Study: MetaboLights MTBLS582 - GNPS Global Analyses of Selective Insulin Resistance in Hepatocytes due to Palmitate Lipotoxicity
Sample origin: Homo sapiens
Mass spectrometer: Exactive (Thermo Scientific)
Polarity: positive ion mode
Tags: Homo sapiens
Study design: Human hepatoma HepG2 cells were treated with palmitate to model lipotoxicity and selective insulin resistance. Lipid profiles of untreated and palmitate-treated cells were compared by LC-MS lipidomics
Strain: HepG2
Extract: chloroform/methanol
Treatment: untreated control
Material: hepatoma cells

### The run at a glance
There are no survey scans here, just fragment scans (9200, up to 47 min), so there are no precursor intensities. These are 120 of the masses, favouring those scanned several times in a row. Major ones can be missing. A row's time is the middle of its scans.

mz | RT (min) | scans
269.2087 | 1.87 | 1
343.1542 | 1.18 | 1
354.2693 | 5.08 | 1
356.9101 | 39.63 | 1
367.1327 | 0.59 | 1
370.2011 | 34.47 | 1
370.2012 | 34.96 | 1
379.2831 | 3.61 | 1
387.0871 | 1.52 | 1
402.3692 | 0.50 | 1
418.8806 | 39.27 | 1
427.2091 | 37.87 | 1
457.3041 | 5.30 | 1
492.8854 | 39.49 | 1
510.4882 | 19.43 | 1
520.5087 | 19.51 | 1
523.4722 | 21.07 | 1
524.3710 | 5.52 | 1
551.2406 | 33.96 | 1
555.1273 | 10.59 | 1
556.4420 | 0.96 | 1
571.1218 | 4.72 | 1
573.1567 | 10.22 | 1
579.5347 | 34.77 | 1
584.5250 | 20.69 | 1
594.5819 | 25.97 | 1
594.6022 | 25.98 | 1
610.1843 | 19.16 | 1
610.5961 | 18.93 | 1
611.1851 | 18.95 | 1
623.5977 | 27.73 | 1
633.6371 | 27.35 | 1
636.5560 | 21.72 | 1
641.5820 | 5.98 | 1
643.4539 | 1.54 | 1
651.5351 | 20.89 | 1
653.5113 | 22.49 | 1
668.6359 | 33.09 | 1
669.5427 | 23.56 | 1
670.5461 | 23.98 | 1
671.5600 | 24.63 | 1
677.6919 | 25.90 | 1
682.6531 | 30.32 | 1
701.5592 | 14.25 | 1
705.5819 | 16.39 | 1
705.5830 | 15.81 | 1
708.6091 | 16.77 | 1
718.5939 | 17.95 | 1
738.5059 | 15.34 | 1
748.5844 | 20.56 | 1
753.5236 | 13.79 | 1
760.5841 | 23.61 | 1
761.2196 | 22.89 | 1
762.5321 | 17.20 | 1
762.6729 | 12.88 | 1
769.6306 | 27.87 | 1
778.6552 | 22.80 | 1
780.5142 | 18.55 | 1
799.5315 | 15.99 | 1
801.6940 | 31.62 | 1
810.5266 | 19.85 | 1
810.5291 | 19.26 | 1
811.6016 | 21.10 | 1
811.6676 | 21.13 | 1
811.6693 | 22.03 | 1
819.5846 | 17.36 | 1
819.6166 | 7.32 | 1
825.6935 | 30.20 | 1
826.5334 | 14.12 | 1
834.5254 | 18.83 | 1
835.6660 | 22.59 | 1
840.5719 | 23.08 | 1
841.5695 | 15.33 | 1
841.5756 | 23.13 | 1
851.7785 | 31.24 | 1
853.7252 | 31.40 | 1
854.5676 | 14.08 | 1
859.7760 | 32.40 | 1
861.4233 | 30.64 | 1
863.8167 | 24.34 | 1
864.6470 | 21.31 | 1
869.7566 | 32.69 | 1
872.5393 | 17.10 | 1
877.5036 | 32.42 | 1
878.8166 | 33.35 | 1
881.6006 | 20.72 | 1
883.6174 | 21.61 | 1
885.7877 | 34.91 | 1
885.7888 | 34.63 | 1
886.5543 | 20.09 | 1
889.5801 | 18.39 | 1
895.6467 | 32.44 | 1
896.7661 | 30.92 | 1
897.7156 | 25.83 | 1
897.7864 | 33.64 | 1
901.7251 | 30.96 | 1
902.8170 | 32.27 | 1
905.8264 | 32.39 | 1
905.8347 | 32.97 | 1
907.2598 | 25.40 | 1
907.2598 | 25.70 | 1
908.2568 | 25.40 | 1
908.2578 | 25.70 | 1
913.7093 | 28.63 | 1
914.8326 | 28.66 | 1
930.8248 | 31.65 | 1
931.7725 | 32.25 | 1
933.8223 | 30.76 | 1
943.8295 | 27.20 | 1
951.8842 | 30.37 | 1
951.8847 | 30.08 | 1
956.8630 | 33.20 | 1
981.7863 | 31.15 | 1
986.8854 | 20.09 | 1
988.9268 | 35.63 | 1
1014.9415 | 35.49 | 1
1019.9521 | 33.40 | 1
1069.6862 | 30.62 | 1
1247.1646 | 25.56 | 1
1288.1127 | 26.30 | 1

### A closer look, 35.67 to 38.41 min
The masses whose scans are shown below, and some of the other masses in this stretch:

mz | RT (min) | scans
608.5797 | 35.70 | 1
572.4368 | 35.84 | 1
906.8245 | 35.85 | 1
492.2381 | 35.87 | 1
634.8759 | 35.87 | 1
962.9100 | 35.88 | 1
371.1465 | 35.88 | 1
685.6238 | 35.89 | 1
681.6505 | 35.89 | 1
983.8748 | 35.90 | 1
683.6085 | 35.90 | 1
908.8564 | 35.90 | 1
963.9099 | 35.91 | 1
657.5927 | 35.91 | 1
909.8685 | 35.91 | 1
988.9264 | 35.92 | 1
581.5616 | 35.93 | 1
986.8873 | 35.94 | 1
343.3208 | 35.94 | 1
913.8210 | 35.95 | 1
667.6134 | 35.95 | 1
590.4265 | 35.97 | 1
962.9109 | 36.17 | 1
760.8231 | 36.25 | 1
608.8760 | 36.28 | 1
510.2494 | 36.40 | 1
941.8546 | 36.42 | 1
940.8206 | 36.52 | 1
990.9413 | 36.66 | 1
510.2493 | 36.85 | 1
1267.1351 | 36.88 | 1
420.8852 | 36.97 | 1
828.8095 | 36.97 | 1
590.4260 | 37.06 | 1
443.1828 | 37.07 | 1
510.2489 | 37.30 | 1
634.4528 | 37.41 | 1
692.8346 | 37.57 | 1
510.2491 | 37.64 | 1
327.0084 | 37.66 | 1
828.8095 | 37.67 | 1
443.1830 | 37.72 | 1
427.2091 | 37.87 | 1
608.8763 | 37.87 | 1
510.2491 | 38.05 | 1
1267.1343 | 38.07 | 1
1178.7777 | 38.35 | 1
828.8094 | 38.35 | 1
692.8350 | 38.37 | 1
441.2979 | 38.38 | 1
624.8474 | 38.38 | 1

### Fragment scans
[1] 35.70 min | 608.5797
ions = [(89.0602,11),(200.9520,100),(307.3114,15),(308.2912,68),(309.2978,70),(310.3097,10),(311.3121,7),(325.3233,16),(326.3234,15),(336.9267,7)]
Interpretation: Ion formula probably C38H75N2O3+. What was isolated is the M+1 isotope of that ion.

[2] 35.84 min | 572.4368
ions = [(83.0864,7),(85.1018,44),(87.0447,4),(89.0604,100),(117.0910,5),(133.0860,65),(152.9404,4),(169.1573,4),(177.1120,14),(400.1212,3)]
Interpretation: Tentatively CCCCCCCCCCOCCOCCOCCOCCOCCOCCOCCOCCOCCO or a related isomer (C28H58O10, [M+NH4]+).
Possible structures for C28H58O10 [M+NH4]+ (probability):
- CCCCCCCCCCOCCOCCOCCOCCOCCOCCOCCOCCOCCO, p=0.32
- CC(C)CCCCCCCOCCOCCOCCOCCOCCOCCOCCOCCOCCO, p=0.04
- other, p=0.64
Annotated peaks:
- m/z 83.0864 C6H11+
- m/z 85.1018 C6H13+
- m/z 89.0604 C4H9O2+
- m/z 117.0910 C6H13O2+
- m/z 133.0860 C6H13O3+
- m/z 177.1120 C8H17O4+

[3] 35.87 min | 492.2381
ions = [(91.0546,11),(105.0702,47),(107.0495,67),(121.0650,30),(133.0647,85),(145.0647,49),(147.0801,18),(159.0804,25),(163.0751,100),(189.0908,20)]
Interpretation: Ion C29H34NO6+, likely [M+NH4]+ of C29H30O6; structure open. Class: Benzene and substituted derivatives.
Possible structures for C29H30O6 [M+NH4]+ (probability):
- c1ccc(OCC2CO2)c(Cc2cccc(Cc3ccccc3OCC3CO3)c2OCC2CO2)c1, p=0.09
- CC(c1ccc(OCC2CO2)cc1)(c1ccc(OCC2CO2)cc1)c1ccc(OCC2CO2)cc1, p=0.06
- c1cc(OCC2CO2)ccc1Cc1ccc(Cc2ccc(OCC3CO3)cc2)c(OCC2CO2)c1, p=0.04
- other, p=0.81
Annotated peaks:
- m/z 91.0546 C7H7+
- m/z 105.0702 C8H9+
- m/z 107.0495 C7H7O+
- m/z 121.0650 C8H9O+
- m/z 133.0647 C9H9O+
- m/z 145.0647 C10H9O+
- m/z 147.0801 C10H11O+
- m/z 159.0804 C11H11O+
- m/z 163.0751 C10H11O2+
- m/z 189.0908 C12H13O2+

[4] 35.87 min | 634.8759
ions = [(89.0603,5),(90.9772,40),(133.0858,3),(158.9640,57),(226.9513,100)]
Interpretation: Reads as salt cluster ion.

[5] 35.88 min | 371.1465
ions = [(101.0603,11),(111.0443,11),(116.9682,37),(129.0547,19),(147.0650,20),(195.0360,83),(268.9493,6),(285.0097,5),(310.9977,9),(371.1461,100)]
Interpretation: Reads as metal adduct ion.

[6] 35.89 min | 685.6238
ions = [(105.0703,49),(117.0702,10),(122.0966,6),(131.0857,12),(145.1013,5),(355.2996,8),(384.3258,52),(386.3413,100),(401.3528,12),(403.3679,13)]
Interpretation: Ion formula probably C44H81N2O3+.

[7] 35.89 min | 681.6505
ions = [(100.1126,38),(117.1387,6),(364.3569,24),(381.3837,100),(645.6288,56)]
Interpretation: The ion is C42H85N2O4+.

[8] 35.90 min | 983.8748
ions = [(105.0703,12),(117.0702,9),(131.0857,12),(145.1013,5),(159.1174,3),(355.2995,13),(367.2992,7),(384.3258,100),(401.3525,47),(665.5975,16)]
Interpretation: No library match. Formula: undetermined. Small ions: 131.0857 C10H11+, 117.0702 C9H9+, 105.0703 C8H9+.

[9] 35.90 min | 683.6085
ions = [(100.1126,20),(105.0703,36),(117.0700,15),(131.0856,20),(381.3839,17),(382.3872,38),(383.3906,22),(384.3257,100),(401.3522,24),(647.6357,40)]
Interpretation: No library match. Formula: undetermined. Mass differences fit HCl to 647.6357. Small ions: 131.0856 C10H11+, 117.0700 C9H9+, 105.0703 C8H9+, 100.1126 C6H14N+.

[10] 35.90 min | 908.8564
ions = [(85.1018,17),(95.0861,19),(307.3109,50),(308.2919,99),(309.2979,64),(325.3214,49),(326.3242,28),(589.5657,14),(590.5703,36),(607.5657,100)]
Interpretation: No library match. Formula: undetermined. Small ions: 95.0861 C7H11+, 85.1018 C6H13+.

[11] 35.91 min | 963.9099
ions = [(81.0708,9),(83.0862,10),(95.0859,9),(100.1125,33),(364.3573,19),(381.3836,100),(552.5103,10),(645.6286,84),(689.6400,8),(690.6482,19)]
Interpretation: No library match. Formula: undetermined. Small ions: 100.1125 C6H14N+, 95.0859 C7H11+, 83.0862 C6H11+.

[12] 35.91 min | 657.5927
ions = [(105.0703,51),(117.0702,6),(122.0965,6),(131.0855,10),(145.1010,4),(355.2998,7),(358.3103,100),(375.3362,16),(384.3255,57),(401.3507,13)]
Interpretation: Ion formula probably C42H77N2O3+.

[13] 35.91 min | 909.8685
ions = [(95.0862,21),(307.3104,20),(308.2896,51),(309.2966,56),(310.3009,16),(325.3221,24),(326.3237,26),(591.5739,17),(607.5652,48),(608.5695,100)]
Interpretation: Ion formula probably C57H114NO6+. What was isolated is the M+1 isotope of that ion.

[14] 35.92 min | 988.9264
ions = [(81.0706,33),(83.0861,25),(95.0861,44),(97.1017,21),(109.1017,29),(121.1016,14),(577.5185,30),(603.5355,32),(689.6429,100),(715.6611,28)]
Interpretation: triacylglycerol; TG 60:2; C63H118O6; [M+NH4]+.
Annotated peaks:
- m/z 81.0706 C6H9+
- m/z 83.0861 C6H11+
- m/z 95.0861 C7H11+
- m/z 97.1017 C7H13+
- m/z 109.1017 C8H13+
- m/z 121.1016 C9H13+
- m/z 603.5355 C39H71O4+
- m/z 715.6611 C47H87O4+

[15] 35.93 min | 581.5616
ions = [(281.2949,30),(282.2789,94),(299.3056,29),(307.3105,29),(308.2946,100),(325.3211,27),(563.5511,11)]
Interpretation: Ion C36H73N2O3+, likely [M+H]+ of C36H72N2O3; structure open.

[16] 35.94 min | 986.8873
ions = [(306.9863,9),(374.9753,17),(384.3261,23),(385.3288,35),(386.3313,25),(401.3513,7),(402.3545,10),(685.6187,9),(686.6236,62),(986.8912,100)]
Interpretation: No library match. Formula: undetermined.

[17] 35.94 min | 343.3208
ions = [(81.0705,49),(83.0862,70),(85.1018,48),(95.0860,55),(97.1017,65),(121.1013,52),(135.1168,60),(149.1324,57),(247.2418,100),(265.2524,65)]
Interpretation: Ion C21H43O3+, likely [M+H]+ of C21H42O3; structure open. Class: Fatty Acyls.
Annotated peaks:
- m/z 81.0705 C6H9+
- m/z 83.0862 C6H11+
- m/z 85.1018 C6H13+
- m/z 95.0860 C7H11+
- m/z 97.1017 C7H13+
- m/z 121.1013 C9H13+
- m/z 135.1168 C10H15+
- m/z 149.1324 C11H17+

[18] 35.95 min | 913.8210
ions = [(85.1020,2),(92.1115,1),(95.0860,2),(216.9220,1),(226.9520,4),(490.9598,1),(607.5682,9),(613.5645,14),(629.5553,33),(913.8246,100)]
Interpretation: Ion formula probably C57H110NaO6+. This scan alone may not settle the call.

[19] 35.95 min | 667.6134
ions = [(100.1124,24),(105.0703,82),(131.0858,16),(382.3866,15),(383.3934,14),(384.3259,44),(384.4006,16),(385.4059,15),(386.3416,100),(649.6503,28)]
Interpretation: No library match. Formula: undetermined. Small ions: 131.0858 C10H11+, 105.0703 C8H9+, 100.1124 C6H14N+.

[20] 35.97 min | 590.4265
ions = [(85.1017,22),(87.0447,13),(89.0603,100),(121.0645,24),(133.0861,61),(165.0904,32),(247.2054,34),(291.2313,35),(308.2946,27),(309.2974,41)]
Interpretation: Ion C31H60NO9+, likely [M+NH4]+ of C31H56O9; structure open. Class: Phenol ethers.
Possible structures for C31H56O9 [M+NH4]+ (probability):
- CCCCCCCCCc1ccc(OCCOCCOCCOCCOCCOCCOCCOCCO)cc1, p=0.51
- other, p=0.49
Annotated peaks:
- m/z 85.1017 C6H13+
- m/z 87.0447 C4H7O2+
- m/z 121.0645 C8H9O+

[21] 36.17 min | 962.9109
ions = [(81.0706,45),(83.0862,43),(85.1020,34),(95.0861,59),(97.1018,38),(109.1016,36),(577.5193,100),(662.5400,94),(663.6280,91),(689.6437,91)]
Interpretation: Lipid: TG 58:1 (C61H116O6, [M+NH4]+). Only the total of carbons and double bonds is known.
Annotated peaks:
- m/z 81.0706 C6H9+
- m/z 83.0862 C6H11+
- m/z 85.1020 C6H13+
- m/z 95.0861 C7H11+
- m/z 97.1018 C7H13+
- m/z 109.1016 C8H13+

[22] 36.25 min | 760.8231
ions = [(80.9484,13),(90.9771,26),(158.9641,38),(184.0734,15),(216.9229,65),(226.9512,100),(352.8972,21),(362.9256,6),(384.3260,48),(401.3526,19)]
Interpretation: Reads as salt cluster ion (C10H10O20ClNa12+).

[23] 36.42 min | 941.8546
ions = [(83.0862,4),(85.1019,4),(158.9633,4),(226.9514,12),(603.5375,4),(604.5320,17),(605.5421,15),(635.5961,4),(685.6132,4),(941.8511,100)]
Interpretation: The ion is C59H114NaO6+.

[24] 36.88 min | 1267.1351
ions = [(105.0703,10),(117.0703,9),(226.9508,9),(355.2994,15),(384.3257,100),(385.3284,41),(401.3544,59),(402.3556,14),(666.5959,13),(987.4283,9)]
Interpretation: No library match. Formula: undetermined. Small ions: 117.0703 C9H9+, 105.0703 C8H9+.

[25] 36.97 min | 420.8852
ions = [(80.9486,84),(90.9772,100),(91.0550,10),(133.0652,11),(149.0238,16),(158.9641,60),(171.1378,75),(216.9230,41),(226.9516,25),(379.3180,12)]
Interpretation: Reads as salt cluster ion (C5H5O10ClNa7+).

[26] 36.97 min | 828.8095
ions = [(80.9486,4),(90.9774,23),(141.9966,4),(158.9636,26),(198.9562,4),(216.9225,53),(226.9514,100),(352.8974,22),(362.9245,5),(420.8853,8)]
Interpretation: Reads as salt cluster ion (C11H11O22ClNa13+).

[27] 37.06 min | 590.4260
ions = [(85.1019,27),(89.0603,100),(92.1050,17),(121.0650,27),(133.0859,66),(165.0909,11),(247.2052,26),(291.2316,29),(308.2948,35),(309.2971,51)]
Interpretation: Ion C31H60NO9+, likely [M+NH4]+ of C31H56O9; structure open. Class: Phenol ethers.
Possible structures for C31H56O9 [M+NH4]+ (probability):
- CCCCCCCCCc1ccc(OCCOCCOCCOCCOCCOCCOCCOCCO)cc1, p=0.52
- other, p=0.48
Annotated peaks:
- m/z 85.1019 C6H13+
- m/z 121.0650 C8H9O+
- m/z 165.0909 C10H13O2+

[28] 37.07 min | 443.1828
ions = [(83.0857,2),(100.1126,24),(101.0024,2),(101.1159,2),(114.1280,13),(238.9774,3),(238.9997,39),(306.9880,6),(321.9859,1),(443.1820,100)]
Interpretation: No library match. Formula: undetermined. Small ions: 114.1280 C7H16N+, 100.1126 C6H14N+.

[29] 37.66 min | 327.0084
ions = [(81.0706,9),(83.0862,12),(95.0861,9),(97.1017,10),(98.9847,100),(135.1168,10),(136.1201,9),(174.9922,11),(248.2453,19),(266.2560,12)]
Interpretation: Ion formula probably C9H19Cl3O4P+.

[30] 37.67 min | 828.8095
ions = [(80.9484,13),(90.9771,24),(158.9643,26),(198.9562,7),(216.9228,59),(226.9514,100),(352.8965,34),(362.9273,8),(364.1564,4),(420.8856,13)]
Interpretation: Reads as salt cluster ion (C11H11O22ClNa13+).

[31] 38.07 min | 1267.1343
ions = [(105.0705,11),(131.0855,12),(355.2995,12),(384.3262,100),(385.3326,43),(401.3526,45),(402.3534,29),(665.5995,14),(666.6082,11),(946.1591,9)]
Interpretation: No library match. Formula: undetermined. Small ions: 105.0705 C8H9+.

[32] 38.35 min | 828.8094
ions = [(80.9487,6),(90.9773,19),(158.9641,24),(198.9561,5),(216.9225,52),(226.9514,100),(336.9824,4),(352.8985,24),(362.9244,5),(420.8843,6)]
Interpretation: Reads as salt cluster ion (C11H11O22ClNa13+).

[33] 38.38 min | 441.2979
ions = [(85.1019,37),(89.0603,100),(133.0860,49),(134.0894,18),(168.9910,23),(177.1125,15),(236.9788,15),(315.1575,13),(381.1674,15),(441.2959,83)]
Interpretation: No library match. Tentative formulas, best first: C21H46O7P+, score 0.18. Small ions: 133.0860 C6H13O3+, 89.0603 C4H9O2+, 85.1019 C6H13+.

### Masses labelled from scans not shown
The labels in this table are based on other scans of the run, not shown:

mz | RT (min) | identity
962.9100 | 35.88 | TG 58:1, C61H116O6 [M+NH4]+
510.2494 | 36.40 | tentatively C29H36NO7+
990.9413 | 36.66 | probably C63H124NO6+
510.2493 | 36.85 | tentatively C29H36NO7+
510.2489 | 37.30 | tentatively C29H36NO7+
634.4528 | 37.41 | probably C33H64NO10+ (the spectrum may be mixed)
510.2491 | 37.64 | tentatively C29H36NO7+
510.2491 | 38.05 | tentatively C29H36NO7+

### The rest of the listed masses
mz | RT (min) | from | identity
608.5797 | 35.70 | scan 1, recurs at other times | perhaps an isotope peak of C38H75N2O3+ (perhaps background, or a peak's tail)
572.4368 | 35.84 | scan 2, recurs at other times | tentatively CCCCCCCCCCOCCOCCOCCOCCOCCOCCOCCOCCOCCO or an isomer, C28H58O10 [M+NH4]+, usually a lab contaminant (perhaps background, or a peak's tail)
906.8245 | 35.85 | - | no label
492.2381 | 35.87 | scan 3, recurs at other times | probably C29H30O6 [M+NH4]+ (perhaps background, or a peak's tail)
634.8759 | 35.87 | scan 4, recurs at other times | probably a salt cluster ion (perhaps background, or a peak's tail)
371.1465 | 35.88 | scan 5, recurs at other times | probably a metal adduct ion (perhaps background, or a peak's tail)
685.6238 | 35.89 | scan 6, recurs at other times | tentatively C44H81N2O3+ (perhaps background, or a peak's tail)
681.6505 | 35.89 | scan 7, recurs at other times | probably C42H85N2O4+ (perhaps background, or a peak's tail)
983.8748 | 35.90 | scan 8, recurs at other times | no label (perhaps background, or a peak's tail)
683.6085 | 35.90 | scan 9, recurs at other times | no label (perhaps background, or a peak's tail)
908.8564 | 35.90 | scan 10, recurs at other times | no label (perhaps background, or a peak's tail)
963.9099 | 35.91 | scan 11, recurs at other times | no label (perhaps background, or a peak's tail)
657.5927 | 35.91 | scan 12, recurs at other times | tentatively C42H77N2O3+ (perhaps background, or a peak's tail)
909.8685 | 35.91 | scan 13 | perhaps an isotope peak of C57H114NO6+
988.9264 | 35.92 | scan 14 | TG 60:2, C63H118O6 [M+NH4]+
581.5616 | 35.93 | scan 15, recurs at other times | probably C36H72N2O3 [M+H]+ (perhaps background, or a peak's tail)
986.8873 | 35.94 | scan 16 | no label
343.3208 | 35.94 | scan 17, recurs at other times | probably C21H42O3 [M+H]+ (perhaps background, or a peak's tail)
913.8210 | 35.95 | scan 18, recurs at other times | tentatively C57H110NaO6+ (perhaps background, or a peak's tail)
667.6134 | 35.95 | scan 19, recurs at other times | no label (perhaps background, or a peak's tail)
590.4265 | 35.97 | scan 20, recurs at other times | probably C31H56O9 [M+NH4]+ (perhaps background, or a peak's tail)
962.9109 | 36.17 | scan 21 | TG 58:1, C61H116O6 [M+NH4]+
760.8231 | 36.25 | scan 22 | probably a salt cluster ion
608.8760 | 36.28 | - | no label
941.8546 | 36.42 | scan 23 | probably C59H114NaO6+
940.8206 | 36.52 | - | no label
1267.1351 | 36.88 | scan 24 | no label
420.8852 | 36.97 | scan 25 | probably a salt cluster ion
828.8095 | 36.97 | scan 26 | probably a salt cluster ion
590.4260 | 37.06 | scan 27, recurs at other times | probably C31H56O9 [M+NH4]+ (perhaps background, or a peak's tail)
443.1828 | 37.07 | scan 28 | no label
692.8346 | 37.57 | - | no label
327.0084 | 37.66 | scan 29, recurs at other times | tentatively C9H19Cl3O4P+ (perhaps background, or a peak's tail)
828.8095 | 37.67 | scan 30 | probably a salt cluster ion
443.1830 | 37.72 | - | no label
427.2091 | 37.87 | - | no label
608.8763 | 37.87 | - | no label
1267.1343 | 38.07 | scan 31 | no label
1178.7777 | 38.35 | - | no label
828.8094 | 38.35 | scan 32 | probably a salt cluster ion
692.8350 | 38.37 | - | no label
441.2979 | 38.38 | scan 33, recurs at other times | no label (perhaps background, or a peak's tail)
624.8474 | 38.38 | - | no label